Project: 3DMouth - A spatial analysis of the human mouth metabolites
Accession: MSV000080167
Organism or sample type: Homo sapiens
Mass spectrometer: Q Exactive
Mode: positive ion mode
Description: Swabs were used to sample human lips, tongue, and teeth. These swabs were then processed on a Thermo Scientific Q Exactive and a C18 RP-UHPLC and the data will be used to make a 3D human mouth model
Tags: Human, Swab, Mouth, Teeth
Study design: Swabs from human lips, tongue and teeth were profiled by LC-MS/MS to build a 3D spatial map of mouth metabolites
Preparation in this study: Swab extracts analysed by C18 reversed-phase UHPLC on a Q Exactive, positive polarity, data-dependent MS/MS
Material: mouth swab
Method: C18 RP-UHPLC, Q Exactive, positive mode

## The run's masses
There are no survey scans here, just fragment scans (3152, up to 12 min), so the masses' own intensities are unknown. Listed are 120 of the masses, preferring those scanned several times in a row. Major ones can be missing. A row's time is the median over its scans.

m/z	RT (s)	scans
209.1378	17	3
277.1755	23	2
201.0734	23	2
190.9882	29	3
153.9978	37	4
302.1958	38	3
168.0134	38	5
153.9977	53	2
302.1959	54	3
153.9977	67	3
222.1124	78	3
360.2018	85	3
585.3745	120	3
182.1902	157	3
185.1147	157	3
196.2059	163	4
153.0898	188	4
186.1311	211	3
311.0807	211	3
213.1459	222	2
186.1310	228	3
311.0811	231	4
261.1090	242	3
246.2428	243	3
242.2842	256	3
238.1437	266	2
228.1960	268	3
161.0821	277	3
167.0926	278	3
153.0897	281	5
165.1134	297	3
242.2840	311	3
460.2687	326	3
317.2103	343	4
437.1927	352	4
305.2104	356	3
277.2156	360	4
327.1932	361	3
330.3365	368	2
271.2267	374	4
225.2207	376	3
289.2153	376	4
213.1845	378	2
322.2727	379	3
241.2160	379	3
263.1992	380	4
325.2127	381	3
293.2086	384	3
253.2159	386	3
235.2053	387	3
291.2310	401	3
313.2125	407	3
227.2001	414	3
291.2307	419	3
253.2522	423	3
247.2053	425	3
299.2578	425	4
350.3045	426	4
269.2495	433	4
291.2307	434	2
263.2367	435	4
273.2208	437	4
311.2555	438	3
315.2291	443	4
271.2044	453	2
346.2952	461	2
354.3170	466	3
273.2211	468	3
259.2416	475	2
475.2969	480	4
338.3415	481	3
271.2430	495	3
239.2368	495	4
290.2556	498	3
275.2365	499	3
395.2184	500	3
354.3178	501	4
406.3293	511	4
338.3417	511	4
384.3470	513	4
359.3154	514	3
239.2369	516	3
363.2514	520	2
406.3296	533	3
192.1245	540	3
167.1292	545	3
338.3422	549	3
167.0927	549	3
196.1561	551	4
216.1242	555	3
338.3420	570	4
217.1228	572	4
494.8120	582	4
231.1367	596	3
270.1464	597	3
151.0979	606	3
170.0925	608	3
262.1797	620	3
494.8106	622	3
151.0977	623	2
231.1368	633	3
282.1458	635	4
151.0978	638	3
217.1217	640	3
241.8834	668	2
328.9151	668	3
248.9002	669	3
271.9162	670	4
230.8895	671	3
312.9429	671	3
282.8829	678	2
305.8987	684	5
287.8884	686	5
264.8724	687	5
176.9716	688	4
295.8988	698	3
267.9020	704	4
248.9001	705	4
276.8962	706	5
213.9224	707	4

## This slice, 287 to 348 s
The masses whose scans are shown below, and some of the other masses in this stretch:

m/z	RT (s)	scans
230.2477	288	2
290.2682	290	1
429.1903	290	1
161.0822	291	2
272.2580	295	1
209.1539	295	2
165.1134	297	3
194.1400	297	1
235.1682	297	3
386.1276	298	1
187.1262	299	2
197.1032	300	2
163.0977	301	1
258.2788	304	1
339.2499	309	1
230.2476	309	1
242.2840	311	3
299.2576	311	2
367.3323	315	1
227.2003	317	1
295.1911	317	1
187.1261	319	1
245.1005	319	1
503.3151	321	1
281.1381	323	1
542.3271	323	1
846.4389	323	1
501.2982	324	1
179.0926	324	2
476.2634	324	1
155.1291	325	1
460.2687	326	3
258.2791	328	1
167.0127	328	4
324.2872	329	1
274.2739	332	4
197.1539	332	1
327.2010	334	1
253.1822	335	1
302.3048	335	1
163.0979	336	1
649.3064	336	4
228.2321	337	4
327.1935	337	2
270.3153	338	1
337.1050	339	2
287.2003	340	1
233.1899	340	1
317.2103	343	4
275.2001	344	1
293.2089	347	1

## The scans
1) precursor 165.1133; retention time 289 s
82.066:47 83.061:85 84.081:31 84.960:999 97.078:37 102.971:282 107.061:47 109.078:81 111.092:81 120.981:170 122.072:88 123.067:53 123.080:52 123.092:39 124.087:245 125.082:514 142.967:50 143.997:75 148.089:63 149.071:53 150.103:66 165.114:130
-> Peaks explained: 125.082 C5H9N4+, 124.087 C6H10N3+, 122.072 C6H8N3+. Best ion formula, uncertain: C8H13N4+. Much of the strong signal is not assigned to this ion.

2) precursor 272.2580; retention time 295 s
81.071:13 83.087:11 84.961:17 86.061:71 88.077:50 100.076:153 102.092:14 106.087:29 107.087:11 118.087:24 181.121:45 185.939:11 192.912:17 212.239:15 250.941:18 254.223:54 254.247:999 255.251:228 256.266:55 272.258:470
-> The ion is C16H34NO2+. A better scan would help confirm this.

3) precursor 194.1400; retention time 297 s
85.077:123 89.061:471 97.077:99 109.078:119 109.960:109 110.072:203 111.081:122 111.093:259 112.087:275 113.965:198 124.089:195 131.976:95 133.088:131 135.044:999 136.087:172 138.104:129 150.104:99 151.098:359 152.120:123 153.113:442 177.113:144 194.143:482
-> The ion is C9H16N5+. This ion alone may not settle the call.

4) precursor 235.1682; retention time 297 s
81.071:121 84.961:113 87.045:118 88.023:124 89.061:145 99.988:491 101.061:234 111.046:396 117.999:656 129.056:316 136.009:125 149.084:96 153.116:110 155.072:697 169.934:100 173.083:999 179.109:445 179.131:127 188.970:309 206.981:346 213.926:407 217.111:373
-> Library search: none. No formula scored well. Low-mass fragments fit 101.061 C5H9O2+.

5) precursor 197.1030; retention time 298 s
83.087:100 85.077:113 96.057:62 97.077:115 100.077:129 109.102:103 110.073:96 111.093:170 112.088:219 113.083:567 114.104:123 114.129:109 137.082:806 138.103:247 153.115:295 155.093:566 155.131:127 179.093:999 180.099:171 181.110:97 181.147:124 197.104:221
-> C8H13N4O2+; most likely C8H12N4O2 as [M+H]+. No structure assigned. A better scan would help confirm this. Confidence 0.89.

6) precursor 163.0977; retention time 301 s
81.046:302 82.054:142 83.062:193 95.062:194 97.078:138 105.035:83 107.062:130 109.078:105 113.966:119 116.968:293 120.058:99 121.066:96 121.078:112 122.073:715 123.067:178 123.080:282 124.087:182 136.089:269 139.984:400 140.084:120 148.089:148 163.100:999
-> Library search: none. No formula scored well. Low-mass fragments fit 124.087 C6H10N3+, 123.067 C5H7N4+.

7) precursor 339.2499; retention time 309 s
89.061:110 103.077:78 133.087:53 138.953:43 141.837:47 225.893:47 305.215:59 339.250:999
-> C18H36NaO4+; most likely C18H36O4 as [M+Na]+. No structure assigned. Confidence 0.91. Class: Fatty Acyls. This ion alone may not settle the call.

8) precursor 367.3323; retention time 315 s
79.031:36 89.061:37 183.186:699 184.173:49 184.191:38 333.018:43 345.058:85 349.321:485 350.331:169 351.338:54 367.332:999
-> Tentatively 1,13-diazacyclotetracosane-2,14-dione, O=C1CCCCCCCCCCNC(=O)CCCCCCCCCCN1 (C22H42N2O2, [M+H]+). Confidence 0.55.
Chance of each structure for C22H42N2O2 [M+H]+:
  1,13-diazacyclotetracosane-2,14-dione, O=C1CCCCCCCCCCNC(=O)CCCCCCCCCCN1, p=55%
  other, p=45%

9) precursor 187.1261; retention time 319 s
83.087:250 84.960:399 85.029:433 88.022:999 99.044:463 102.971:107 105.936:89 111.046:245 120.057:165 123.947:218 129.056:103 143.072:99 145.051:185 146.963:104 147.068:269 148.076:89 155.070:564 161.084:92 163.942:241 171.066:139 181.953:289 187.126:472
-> Best ion formula, uncertain: C9H19N2S+. The call may need more than this one scan. Much of the strong signal is not assigned to this ion.

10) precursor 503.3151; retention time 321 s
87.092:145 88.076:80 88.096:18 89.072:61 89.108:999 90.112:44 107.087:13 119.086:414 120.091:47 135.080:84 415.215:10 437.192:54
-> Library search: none. Tentative formulas, best first: C25H47N2O6S+ 0.21. Low-mass fragments fit 119.086 C9H11+, 89.108 C4H13N2+, 88.076 C4H10NO+, 87.092 C4H11N2+.

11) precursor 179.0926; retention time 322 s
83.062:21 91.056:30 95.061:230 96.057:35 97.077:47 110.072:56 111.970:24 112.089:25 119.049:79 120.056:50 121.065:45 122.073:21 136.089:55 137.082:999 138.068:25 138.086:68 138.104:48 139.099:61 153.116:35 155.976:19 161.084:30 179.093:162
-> Peaks explained: 137.082 C6H9N4+, 95.061 C5H7N2+. C8H11N4O+; most likely C8H10N4O as [M+H]+. No structure assigned. Confidence 0.82.

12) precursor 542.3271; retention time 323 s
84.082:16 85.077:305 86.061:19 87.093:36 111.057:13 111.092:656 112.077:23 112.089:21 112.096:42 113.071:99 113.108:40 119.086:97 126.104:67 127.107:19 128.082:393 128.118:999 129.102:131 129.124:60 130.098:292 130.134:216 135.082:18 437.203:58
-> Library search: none. No formula scored well. Low-mass fragments fit 130.098 C5H12N3O+, 128.118 C6H14N3+, 128.082 C5H10N3O+, 111.092 C6H11N2+, 85.077 C4H9N2+.

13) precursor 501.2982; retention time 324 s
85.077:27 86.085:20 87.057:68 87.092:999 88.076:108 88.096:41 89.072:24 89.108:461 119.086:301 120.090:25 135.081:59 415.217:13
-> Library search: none. Tentative formulas, best first: C25H45N2O6S+ 0.45. Low-mass fragments fit 119.086 C9H11+, 89.108 C4H13N2+, 88.076 C4H10NO+, 87.092 C4H11N2+.

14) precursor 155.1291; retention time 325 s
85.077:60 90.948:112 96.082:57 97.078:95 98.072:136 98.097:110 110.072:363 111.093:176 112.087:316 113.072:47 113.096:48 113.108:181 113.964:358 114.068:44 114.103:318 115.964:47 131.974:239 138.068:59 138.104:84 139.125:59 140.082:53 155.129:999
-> The ion is C7H15N4+. A better scan would help confirm this.

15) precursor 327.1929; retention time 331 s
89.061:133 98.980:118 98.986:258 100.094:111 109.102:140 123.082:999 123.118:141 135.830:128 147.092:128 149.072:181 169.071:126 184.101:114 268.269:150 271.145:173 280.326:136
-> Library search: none. No formula scored well. Low-mass fragments fit 147.092 C9H11N2+, 109.102 C8H13+, 89.061 C4H9O2+.

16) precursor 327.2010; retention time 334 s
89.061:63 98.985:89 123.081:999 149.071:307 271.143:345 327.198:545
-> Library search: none. No formula scored well. Low-mass fragments fit 123.081 C8H11O+, 89.061 C4H9O2+.

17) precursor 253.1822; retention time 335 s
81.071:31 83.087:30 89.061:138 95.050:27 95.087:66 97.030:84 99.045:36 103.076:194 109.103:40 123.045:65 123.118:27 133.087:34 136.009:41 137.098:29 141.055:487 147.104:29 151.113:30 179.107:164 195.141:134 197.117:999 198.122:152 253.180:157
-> Assigned product ions: 197.117 C11H17O3+, 179.107 C11H15O2+, 141.055 C7H9O3+, 123.045 C7H7O2+, 103.076 C5H11O2+, 95.087 C7H11+. Best ion formula, uncertain: C15H25O3+. Confidence 0.76.

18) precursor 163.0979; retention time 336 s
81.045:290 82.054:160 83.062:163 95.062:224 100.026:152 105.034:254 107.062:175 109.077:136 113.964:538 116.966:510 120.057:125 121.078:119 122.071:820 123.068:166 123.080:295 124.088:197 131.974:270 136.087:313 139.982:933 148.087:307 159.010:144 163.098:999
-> Best ion formula, uncertain: C8H11N4+. The call may need more than this one scan.

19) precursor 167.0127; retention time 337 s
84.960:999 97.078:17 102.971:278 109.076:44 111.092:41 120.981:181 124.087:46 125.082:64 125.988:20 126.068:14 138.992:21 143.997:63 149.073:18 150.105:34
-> Reads as inorganic or metal-containing ion. Confidence 0.80.

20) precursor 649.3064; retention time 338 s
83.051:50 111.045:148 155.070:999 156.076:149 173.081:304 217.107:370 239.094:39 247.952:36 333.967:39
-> Fragments: 173.081 C8H13O4+, 155.070 C8H11O3+, 111.045 C6H7O2+. Best ion formula, uncertain: C30H49O15+. Confidence 0.66.
Chance of each structure for C30H48O15 [M+H]+:
  O=C1CCCCC(=O)OCCOCCOC(=O)CCCCC(=O)OCCOCCOC(=O)CCCCC(=O)OCCOCCO1 (in silico), p=22%
  other, p=78%

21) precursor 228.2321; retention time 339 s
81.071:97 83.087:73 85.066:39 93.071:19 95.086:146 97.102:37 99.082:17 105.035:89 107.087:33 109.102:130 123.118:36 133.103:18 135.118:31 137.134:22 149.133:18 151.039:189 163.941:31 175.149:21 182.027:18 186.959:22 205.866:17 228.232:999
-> Best ion formula, uncertain: C14H30NO+. A better scan would help confirm this. Confidence 0.77.

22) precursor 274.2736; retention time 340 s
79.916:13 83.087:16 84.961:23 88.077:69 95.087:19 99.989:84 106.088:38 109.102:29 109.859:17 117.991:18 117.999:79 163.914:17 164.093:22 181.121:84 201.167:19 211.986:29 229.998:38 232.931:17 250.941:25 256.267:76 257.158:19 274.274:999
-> Fragments: 109.102 C8H13+, 83.087 C6H11+. The ion is C16H36NO2+.

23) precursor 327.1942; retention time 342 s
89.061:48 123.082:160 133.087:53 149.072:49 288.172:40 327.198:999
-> Best ion formula, uncertain: C21H27O3+. The call may need more than this one scan.

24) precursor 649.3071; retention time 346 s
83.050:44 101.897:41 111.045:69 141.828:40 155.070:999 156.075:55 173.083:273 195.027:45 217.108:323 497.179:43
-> Assigned ions: 217.108 C10H17O5+, 155.070 C8H11O3+. Best ion formula, uncertain: C30H49O15+. Confidence 0.66.
Chance of each structure for C30H48O15 [M+H]+:
  O=C1CCCCC(=O)OCCOCCOC(=O)CCCCC(=O)OCCOCCOC(=O)CCCCC(=O)OCCOCCO1 (in silico), p=22%
  other, p=78%

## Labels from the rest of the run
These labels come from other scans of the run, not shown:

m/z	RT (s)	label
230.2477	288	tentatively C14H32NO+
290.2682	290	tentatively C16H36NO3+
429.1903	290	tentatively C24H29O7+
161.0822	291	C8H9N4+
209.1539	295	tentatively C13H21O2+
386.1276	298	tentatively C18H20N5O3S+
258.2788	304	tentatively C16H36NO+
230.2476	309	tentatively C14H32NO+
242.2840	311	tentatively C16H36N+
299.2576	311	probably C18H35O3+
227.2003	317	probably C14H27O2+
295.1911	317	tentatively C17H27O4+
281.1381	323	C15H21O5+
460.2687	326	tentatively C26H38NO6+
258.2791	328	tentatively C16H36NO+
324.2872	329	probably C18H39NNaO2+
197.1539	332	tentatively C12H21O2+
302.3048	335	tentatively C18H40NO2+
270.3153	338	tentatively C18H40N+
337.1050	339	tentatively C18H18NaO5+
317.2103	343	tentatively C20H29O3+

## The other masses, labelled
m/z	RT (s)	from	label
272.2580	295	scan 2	probably C16H34NO2+
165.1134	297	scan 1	tentatively C8H13N4+ (the spectrum may be mixed)
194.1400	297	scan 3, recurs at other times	probably C9H16N5+ (perhaps background, or a peak's tail)
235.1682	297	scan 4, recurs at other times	unknown (perhaps background, or a peak's tail)
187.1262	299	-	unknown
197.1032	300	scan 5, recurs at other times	probably C8H12N4O2 [M+H]+ (perhaps background, or a peak's tail)
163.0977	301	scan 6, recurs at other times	unknown (perhaps background, or a peak's tail)
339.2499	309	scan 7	probably C18H36O4 [M+Na]+
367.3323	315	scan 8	tentatively 1,13-diazacyclotetracosane-2,14-dione, C22H42N2O2 [M+H]+, usually a lab contaminant
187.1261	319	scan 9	tentatively C9H19N2S+ (the spectrum may be mixed)
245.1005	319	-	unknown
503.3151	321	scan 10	unknown
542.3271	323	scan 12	unknown
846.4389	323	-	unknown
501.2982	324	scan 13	unknown
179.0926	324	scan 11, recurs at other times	probably C8H10N4O [M+H]+ (perhaps background, or a peak's tail)
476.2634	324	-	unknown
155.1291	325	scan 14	probably C7H15N4+
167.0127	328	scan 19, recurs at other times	probably an inorganic or metal-containing ion (perhaps background, or a peak's tail)
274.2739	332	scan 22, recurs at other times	probably C16H36NO2+ (perhaps background, or a peak's tail)
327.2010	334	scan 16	unknown
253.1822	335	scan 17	tentatively C15H25O3+
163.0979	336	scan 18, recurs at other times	tentatively C8H11N4+ (perhaps background, or a peak's tail)
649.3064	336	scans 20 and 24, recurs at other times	tentatively C30H49O15+ (perhaps background, or a peak's tail)
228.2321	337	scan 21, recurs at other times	tentatively C14H30NO+ (perhaps background, or a peak's tail)
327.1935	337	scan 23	tentatively C21H27O3+
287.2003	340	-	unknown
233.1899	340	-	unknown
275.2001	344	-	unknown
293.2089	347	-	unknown